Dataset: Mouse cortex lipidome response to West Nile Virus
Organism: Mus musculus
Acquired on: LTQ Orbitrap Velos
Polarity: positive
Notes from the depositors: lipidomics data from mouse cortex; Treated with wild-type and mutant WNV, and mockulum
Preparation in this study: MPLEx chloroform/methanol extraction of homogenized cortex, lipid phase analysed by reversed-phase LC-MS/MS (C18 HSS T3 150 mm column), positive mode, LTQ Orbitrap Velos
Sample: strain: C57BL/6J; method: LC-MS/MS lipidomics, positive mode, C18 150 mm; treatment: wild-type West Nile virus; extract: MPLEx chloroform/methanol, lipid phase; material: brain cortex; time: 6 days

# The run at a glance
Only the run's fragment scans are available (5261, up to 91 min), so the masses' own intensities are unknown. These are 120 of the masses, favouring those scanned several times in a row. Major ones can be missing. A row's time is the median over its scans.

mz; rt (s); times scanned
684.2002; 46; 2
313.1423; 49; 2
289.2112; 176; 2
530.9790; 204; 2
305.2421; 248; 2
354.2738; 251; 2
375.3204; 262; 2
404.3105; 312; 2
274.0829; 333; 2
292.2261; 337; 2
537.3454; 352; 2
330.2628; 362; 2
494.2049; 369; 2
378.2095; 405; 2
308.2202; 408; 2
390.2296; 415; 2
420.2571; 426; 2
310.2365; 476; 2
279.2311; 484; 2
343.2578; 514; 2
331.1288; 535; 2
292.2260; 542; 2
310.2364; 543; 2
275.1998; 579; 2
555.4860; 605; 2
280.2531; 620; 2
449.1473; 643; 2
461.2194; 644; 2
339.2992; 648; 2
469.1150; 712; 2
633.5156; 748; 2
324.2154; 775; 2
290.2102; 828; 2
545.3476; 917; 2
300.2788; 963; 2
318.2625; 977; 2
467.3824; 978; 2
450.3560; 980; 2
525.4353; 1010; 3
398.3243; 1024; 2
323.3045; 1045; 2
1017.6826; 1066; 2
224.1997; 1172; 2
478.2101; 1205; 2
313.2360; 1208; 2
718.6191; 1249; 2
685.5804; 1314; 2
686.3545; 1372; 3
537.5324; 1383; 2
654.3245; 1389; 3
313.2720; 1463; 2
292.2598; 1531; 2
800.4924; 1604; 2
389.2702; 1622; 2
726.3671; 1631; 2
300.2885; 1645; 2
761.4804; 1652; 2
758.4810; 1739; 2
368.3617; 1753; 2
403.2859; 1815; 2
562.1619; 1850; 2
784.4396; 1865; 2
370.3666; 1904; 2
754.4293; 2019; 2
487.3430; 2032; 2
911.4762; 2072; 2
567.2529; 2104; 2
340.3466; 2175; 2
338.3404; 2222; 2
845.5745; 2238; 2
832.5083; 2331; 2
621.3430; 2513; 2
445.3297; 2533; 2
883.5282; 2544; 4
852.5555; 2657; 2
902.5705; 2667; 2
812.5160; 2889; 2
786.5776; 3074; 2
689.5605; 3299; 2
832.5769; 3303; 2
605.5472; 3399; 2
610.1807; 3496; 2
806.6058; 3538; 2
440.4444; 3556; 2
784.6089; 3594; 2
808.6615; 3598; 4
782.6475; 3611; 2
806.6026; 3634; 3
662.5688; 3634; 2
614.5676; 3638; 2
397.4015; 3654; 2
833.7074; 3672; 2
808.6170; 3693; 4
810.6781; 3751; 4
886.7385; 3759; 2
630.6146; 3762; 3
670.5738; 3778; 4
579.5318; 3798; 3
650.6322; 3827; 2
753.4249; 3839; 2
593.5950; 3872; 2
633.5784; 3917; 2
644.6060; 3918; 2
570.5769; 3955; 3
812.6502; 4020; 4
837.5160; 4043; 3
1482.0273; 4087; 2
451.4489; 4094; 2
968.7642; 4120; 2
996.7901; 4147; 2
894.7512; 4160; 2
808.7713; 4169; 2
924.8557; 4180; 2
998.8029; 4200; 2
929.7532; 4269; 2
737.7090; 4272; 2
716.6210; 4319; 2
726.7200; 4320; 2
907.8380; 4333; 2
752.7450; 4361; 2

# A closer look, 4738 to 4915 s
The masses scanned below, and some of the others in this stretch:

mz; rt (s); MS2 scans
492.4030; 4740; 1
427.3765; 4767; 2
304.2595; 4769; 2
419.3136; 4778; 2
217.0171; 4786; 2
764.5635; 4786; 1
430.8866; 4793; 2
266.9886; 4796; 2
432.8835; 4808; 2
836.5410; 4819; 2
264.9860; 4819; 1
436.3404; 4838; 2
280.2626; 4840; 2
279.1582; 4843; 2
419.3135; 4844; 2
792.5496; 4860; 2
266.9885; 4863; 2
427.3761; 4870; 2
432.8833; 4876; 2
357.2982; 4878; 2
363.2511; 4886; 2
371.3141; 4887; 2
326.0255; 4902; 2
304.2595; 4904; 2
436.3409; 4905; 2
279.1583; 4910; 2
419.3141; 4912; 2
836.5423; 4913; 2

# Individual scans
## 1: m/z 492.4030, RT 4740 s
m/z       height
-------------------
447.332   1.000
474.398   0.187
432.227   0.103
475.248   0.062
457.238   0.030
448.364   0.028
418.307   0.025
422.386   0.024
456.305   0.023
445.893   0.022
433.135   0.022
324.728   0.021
Tentative composition C30H54NO4+.

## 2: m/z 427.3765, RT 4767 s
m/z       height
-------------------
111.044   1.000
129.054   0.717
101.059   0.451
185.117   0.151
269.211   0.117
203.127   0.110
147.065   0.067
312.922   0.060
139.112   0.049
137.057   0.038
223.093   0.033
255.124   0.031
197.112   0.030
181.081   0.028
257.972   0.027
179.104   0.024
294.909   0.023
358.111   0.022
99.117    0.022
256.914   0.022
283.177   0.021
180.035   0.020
Ion C26H51O4+, likely [M+H]+ of C26H50O4; structure open. Class: Fatty Acyls.
Ranked candidates for C26H50O4 [M+H]+: bis(8-methylnonyl) hexanedioate, CC(C)CCCCCCCOC(=O)CCCCC(=O)OCCCCCCCC(C)C: 21%; didecyl hexanedioate, CCCCCCCCCCOC(=O)CCCCC(=O)OCCCCCCCCCC: 8%; bis(5-methyl-2-propan-2-ylhexyl) hexanedioate, CC(C)CCC(COC(=O)CCCCC(=O)OCC(CCC(C)C)C(C)C)C(C)C: 3%; none of these: 68%
Assigned peaks: m/z 269.211 C16H29O3+ loss of C10H22O; m/z 203.127 C10H19O4+; m/z 185.117 C10H17O3+; m/z 147.065 C6H11O4+; m/z 139.112 C9H15O+; m/z 129.054 C6H9O3+; m/z 111.044 C6H7O2+; m/z 101.059 C5H9O2+

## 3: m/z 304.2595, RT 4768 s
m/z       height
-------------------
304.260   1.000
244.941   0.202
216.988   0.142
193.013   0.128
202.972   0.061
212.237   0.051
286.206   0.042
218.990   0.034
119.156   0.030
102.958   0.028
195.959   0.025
Ion formula C18H35NNaO+; adduct and structure open. Another ion of the same compound would help confirm this.

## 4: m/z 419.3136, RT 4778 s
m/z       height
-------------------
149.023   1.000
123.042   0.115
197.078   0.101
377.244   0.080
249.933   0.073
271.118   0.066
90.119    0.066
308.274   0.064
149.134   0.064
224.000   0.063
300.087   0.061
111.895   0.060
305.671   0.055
[M+H]+ of C26H42O4; a weak lead is Diisononyl phthalate, CC(C)CCCCCCOC(=O)c1ccccc1C(=O)OCCCCCCC(C)C or something close to it. Class: Benzene and substituted derivatives. This scan alone may not settle the call.
Assigned peaks: m/z 149.023 C8H5O3+

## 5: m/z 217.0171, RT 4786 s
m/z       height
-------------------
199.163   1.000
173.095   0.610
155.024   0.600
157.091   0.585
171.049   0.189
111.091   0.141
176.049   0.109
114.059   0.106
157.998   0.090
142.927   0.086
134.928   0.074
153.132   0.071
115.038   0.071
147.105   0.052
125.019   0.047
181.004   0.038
By mass alone: 115.038 C5H7O3+.

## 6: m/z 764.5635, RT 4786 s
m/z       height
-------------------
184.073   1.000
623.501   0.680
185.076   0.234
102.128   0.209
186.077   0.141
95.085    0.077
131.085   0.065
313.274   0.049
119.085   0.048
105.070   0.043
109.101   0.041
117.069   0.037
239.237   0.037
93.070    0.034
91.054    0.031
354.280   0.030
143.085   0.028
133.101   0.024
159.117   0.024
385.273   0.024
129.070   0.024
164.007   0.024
By mass alone: 131.085 C10H11+, 102.128 C6H16N+, 95.085 C7H11+.

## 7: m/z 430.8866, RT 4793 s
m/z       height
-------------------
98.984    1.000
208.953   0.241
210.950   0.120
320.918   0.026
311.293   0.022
Likely inorganic or metal-containing ion.

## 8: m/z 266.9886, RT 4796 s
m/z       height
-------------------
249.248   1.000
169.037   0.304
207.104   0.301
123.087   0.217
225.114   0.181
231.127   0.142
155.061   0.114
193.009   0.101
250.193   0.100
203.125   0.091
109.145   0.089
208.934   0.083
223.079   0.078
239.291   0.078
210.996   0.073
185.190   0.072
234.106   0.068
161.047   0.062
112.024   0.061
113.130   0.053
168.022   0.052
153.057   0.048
Likely inorganic or metal-containing ion. This scan alone may not settle the call.

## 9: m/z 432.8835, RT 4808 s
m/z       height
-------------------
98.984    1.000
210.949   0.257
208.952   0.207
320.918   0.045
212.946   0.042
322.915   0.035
Likely inorganic or metal-containing ion.

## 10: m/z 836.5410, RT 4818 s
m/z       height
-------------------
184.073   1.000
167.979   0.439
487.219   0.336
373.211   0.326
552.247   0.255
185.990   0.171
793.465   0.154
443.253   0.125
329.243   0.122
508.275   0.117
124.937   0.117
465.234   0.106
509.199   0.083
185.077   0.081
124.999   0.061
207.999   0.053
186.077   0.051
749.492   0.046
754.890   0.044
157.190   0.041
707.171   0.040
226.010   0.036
Tentative composition C46H79NO10P+.
Assigned peaks: m/z 552.247 C28H41O9P+•; m/z 443.253 C23H40O6P+; m/z 373.211 C18H31NO7+•; m/z 184.073 C5H15NO4P+; m/z 124.999 C2H6O4P+

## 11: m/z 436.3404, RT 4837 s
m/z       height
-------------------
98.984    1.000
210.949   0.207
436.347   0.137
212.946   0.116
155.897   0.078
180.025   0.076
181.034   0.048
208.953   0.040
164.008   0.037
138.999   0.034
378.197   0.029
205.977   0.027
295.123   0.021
Tentative composition C26H46NO4+. This scan alone may not settle the call. Some main peaks are unassigned, so the spectrum may be mixed.

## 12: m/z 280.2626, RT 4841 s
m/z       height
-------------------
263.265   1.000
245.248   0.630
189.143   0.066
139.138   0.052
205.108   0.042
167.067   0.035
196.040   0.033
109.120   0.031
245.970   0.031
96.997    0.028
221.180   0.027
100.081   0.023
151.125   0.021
Ion formula C18H34NO+; adduct and structure open. This scan alone may not settle the call. Some main peaks are unassigned, so the spectrum may be mixed.

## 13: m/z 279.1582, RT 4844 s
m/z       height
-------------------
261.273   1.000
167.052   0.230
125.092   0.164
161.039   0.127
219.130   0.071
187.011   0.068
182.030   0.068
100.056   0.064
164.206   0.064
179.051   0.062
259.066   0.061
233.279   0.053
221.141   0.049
Ion formula C16H23O4+; adduct and structure open. This scan alone may not settle the call. Some main peaks are unassigned, so the spectrum may be mixed.

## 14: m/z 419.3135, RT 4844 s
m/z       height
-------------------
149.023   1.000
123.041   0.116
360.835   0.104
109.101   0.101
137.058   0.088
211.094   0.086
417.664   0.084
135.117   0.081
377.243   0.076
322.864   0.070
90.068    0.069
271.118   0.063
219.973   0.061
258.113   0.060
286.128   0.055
Tentative composition C26H43O4+. Class: Benzene and substituted derivatives.
Assigned peaks: m/z 149.023 C8H5O3+; m/z 135.117 C10H15+; m/z 109.101 C8H13+

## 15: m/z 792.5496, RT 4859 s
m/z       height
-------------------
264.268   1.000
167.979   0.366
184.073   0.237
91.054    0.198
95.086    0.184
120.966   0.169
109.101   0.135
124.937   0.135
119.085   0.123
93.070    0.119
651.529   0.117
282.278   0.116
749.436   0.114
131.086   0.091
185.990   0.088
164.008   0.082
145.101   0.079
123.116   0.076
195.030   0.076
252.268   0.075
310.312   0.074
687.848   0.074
Tentative composition C45H79NO8P+. Class: Glycerophospholipids.
Assigned peaks: m/z 282.278 C18H36NO+; m/z 264.268 C18H34N+; m/z 252.268 C17H34N+; m/z 184.073 C5H15NO4P+; m/z 145.101 C11H13+; m/z 131.086 C10H11+; m/z 123.116 C9H15+; m/z 119.085 C9H11+; m/z 109.101 C8H13+; m/z 95.086 C7H11+; m/z 93.070 C7H9+; m/z 91.054 C7H7+

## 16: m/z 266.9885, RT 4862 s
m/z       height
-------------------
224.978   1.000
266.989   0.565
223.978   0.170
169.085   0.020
Likely inorganic or metal-containing ion.

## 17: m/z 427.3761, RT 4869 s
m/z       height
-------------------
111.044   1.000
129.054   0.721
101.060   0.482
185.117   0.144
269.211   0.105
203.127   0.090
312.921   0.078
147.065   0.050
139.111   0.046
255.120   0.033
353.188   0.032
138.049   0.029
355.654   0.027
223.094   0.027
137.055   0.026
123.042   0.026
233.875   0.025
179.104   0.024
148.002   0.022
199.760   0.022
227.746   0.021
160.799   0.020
Ion C26H51O4+, likely [M+H]+ of C26H50O4; structure open. Class: Fatty Acyls.
Ranked candidates for C26H50O4 [M+H]+: bis(8-methylnonyl) hexanedioate, CC(C)CCCCCCCOC(=O)CCCCC(=O)OCCCCCCCC(C)C: 21%; didecyl hexanedioate, CCCCCCCCCCOC(=O)CCCCC(=O)OCCCCCCCCCC: 8%; bis(5-methyl-2-propan-2-ylhexyl) hexanedioate, CC(C)CCC(COC(=O)CCCCC(=O)OCC(CCC(C)C)C(C)C)C(C)C: 3%; none of these: 68%
Assigned peaks: m/z 269.211 C16H29O3+ loss of C10H22O; m/z 203.127 C10H19O4+; m/z 185.117 C10H17O3+; m/z 147.065 C6H11O4+; m/z 139.111 C9H15O+; m/z 129.054 C6H9O3+; m/z 111.044 C6H7O2+; m/z 101.060 C5H9O2+

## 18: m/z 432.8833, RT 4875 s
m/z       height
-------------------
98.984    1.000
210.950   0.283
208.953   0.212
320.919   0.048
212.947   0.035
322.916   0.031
Likely inorganic or metal-containing ion.

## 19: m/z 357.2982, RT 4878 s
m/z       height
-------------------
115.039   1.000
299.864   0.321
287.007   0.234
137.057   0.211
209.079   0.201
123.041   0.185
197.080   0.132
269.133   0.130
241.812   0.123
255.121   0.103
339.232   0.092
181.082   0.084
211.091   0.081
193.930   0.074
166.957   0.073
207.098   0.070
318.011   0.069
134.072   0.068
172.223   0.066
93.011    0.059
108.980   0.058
Ion C21H41O4+, likely [M+H]+ of C21H40O4; structure open.

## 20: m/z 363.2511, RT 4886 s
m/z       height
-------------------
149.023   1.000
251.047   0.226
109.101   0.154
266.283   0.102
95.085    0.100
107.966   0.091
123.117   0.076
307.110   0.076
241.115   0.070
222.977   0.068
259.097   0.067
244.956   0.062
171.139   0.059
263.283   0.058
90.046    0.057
Tentative composition C22H35O4+. This scan alone may not settle the call.
Assigned peaks: m/z 149.023 C8H5O3+; m/z 123.117 C9H15+; m/z 109.101 C8H13+; m/z 95.085 C7H11+

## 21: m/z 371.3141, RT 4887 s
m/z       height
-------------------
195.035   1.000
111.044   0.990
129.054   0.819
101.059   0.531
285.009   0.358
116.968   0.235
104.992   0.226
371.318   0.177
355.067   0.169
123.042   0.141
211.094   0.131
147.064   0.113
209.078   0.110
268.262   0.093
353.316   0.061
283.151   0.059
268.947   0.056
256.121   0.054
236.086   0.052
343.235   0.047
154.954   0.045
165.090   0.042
Ion formula C22H43O4+; adduct and structure open. Class: Fatty Acyls.
Assigned peaks: m/z 371.318 precursor; m/z 165.090 C10H13O2+; m/z 147.064 C6H11O4+; m/z 129.054 C6H9O3+; m/z 111.044 C6H7O2+; m/z 101.059 C5H9O2+

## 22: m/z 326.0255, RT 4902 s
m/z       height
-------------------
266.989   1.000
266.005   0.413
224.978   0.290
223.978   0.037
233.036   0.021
Mass differences fit C2H4O2 to 266.005. Candidate ion formulas, none certain: C12H12N3O4S2+, score 0.38.

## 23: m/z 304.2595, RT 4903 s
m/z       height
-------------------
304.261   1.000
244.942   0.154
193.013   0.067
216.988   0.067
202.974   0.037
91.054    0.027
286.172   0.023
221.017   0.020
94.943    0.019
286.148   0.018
Ion formula C18H35NNaO+; adduct and structure open. Another ion of the same compound would help confirm this.

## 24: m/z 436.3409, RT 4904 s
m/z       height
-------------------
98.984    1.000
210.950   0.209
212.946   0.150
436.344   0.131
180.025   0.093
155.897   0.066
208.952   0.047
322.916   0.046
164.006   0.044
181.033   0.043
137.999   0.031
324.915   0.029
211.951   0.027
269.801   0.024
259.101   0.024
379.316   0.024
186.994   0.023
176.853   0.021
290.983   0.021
Tentative composition C26H46NO4+. This scan alone may not settle the call. Some main peaks are unassigned, so the spectrum may be mixed.

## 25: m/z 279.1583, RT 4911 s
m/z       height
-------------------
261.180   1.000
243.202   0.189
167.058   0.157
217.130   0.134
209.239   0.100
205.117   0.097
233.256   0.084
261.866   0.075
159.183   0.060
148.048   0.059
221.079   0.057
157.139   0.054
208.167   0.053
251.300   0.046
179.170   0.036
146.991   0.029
Ion formula C16H23O4+; adduct and structure open. This scan alone may not settle the call. Some main peaks are unassigned, so the spectrum may be mixed.

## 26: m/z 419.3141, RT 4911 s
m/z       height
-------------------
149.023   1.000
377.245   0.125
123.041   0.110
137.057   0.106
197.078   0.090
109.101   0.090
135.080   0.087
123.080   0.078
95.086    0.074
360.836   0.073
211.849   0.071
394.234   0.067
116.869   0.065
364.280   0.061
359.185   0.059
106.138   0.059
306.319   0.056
Ion C26H43O4+, likely [M+H]+ of C26H42O4; structure open. Class: Benzene and substituted derivatives.
Assigned peaks: m/z 149.023 C8H5O3+; m/z 135.080 C9H11O+; m/z 123.080 C8H11O+; m/z 109.101 C8H13+; m/z 95.086 C7H11+

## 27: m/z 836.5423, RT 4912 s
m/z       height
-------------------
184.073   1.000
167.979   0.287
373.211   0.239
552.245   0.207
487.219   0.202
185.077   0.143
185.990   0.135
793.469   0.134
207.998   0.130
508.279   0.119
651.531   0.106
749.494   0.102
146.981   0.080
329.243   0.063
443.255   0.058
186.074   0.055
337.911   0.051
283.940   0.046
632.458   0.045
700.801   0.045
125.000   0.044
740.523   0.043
Tentative composition C46H79NO10P+.
Assigned peaks: m/z 740.523 C41H75NO8P+ loss of C5H4O2; m/z 552.245 C28H41O9P+•; m/z 443.255 C23H40O6P+; m/z 373.211 C19H34O5P+; m/z 184.073 C5H15NO4P+; m/z 125.000 C2H6O4P+

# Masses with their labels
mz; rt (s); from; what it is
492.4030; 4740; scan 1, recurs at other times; tentatively C30H54NO4+ (perhaps background, or a peak's tail)
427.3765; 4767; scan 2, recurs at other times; probably C26H50O4 [M+H]+ (perhaps background, or a peak's tail)
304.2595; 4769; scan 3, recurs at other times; probably C18H35NNaO+ (perhaps background, or a peak's tail)
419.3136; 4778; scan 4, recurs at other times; tentatively Diisononyl phthalate or an isomer, C26H42O4 [M+H]+, usually a lab contaminant (perhaps background, or a peak's tail)
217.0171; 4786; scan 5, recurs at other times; unknown (perhaps background, or a peak's tail)
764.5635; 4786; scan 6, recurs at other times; unknown (perhaps background, or a peak's tail)
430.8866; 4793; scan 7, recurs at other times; probably an inorganic or metal-containing ion (perhaps background, or a peak's tail)
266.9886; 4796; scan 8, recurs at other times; probably an inorganic or metal-containing ion (perhaps background, or a peak's tail)
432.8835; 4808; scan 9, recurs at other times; probably an inorganic or metal-containing ion (perhaps background, or a peak's tail)
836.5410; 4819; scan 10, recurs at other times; tentatively C46H79NO10P+ (perhaps background, or a peak's tail)
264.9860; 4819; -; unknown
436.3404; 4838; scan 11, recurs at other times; tentatively C26H46NO4+ (the spectrum may be mixed) (perhaps background, or a peak's tail)
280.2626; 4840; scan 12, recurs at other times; probably C18H34NO+ (the spectrum may be mixed) (perhaps background, or a peak's tail)
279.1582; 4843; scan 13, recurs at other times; probably C16H23O4+ (the spectrum may be mixed) (perhaps background, or a peak's tail)
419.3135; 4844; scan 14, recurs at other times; tentatively C26H43O4+ (perhaps background, or a peak's tail)
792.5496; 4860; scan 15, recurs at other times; tentatively C45H79NO8P+ (perhaps background, or a peak's tail)
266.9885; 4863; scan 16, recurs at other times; probably an inorganic or metal-containing ion (perhaps background, or a peak's tail)
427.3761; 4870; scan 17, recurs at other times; probably C26H50O4 [M+H]+ (perhaps background, or a peak's tail)
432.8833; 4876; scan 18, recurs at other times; probably an inorganic or metal-containing ion (perhaps background, or a peak's tail)
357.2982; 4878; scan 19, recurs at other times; probably C21H40O4 [M+H]+ (perhaps background, or a peak's tail)
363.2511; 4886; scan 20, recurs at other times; tentatively C22H35O4+ (perhaps background, or a peak's tail)
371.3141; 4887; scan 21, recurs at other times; C22H43O4+ (perhaps background, or a peak's tail)
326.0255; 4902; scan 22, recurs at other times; unknown (perhaps background, or a peak's tail)
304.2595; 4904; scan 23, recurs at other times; probably C18H35NNaO+ (perhaps background, or a peak's tail)
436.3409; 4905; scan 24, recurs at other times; tentatively C26H46NO4+ (the spectrum may be mixed) (perhaps background, or a peak's tail)
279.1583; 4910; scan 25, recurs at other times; probably C16H23O4+ (the spectrum may be mixed) (perhaps background, or a peak's tail)
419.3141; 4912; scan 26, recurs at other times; probably C26H42O4 [M+H]+ (perhaps background, or a peak's tail)
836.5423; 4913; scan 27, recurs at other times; tentatively C46H79NO10P+ (perhaps background, or a peak's tail)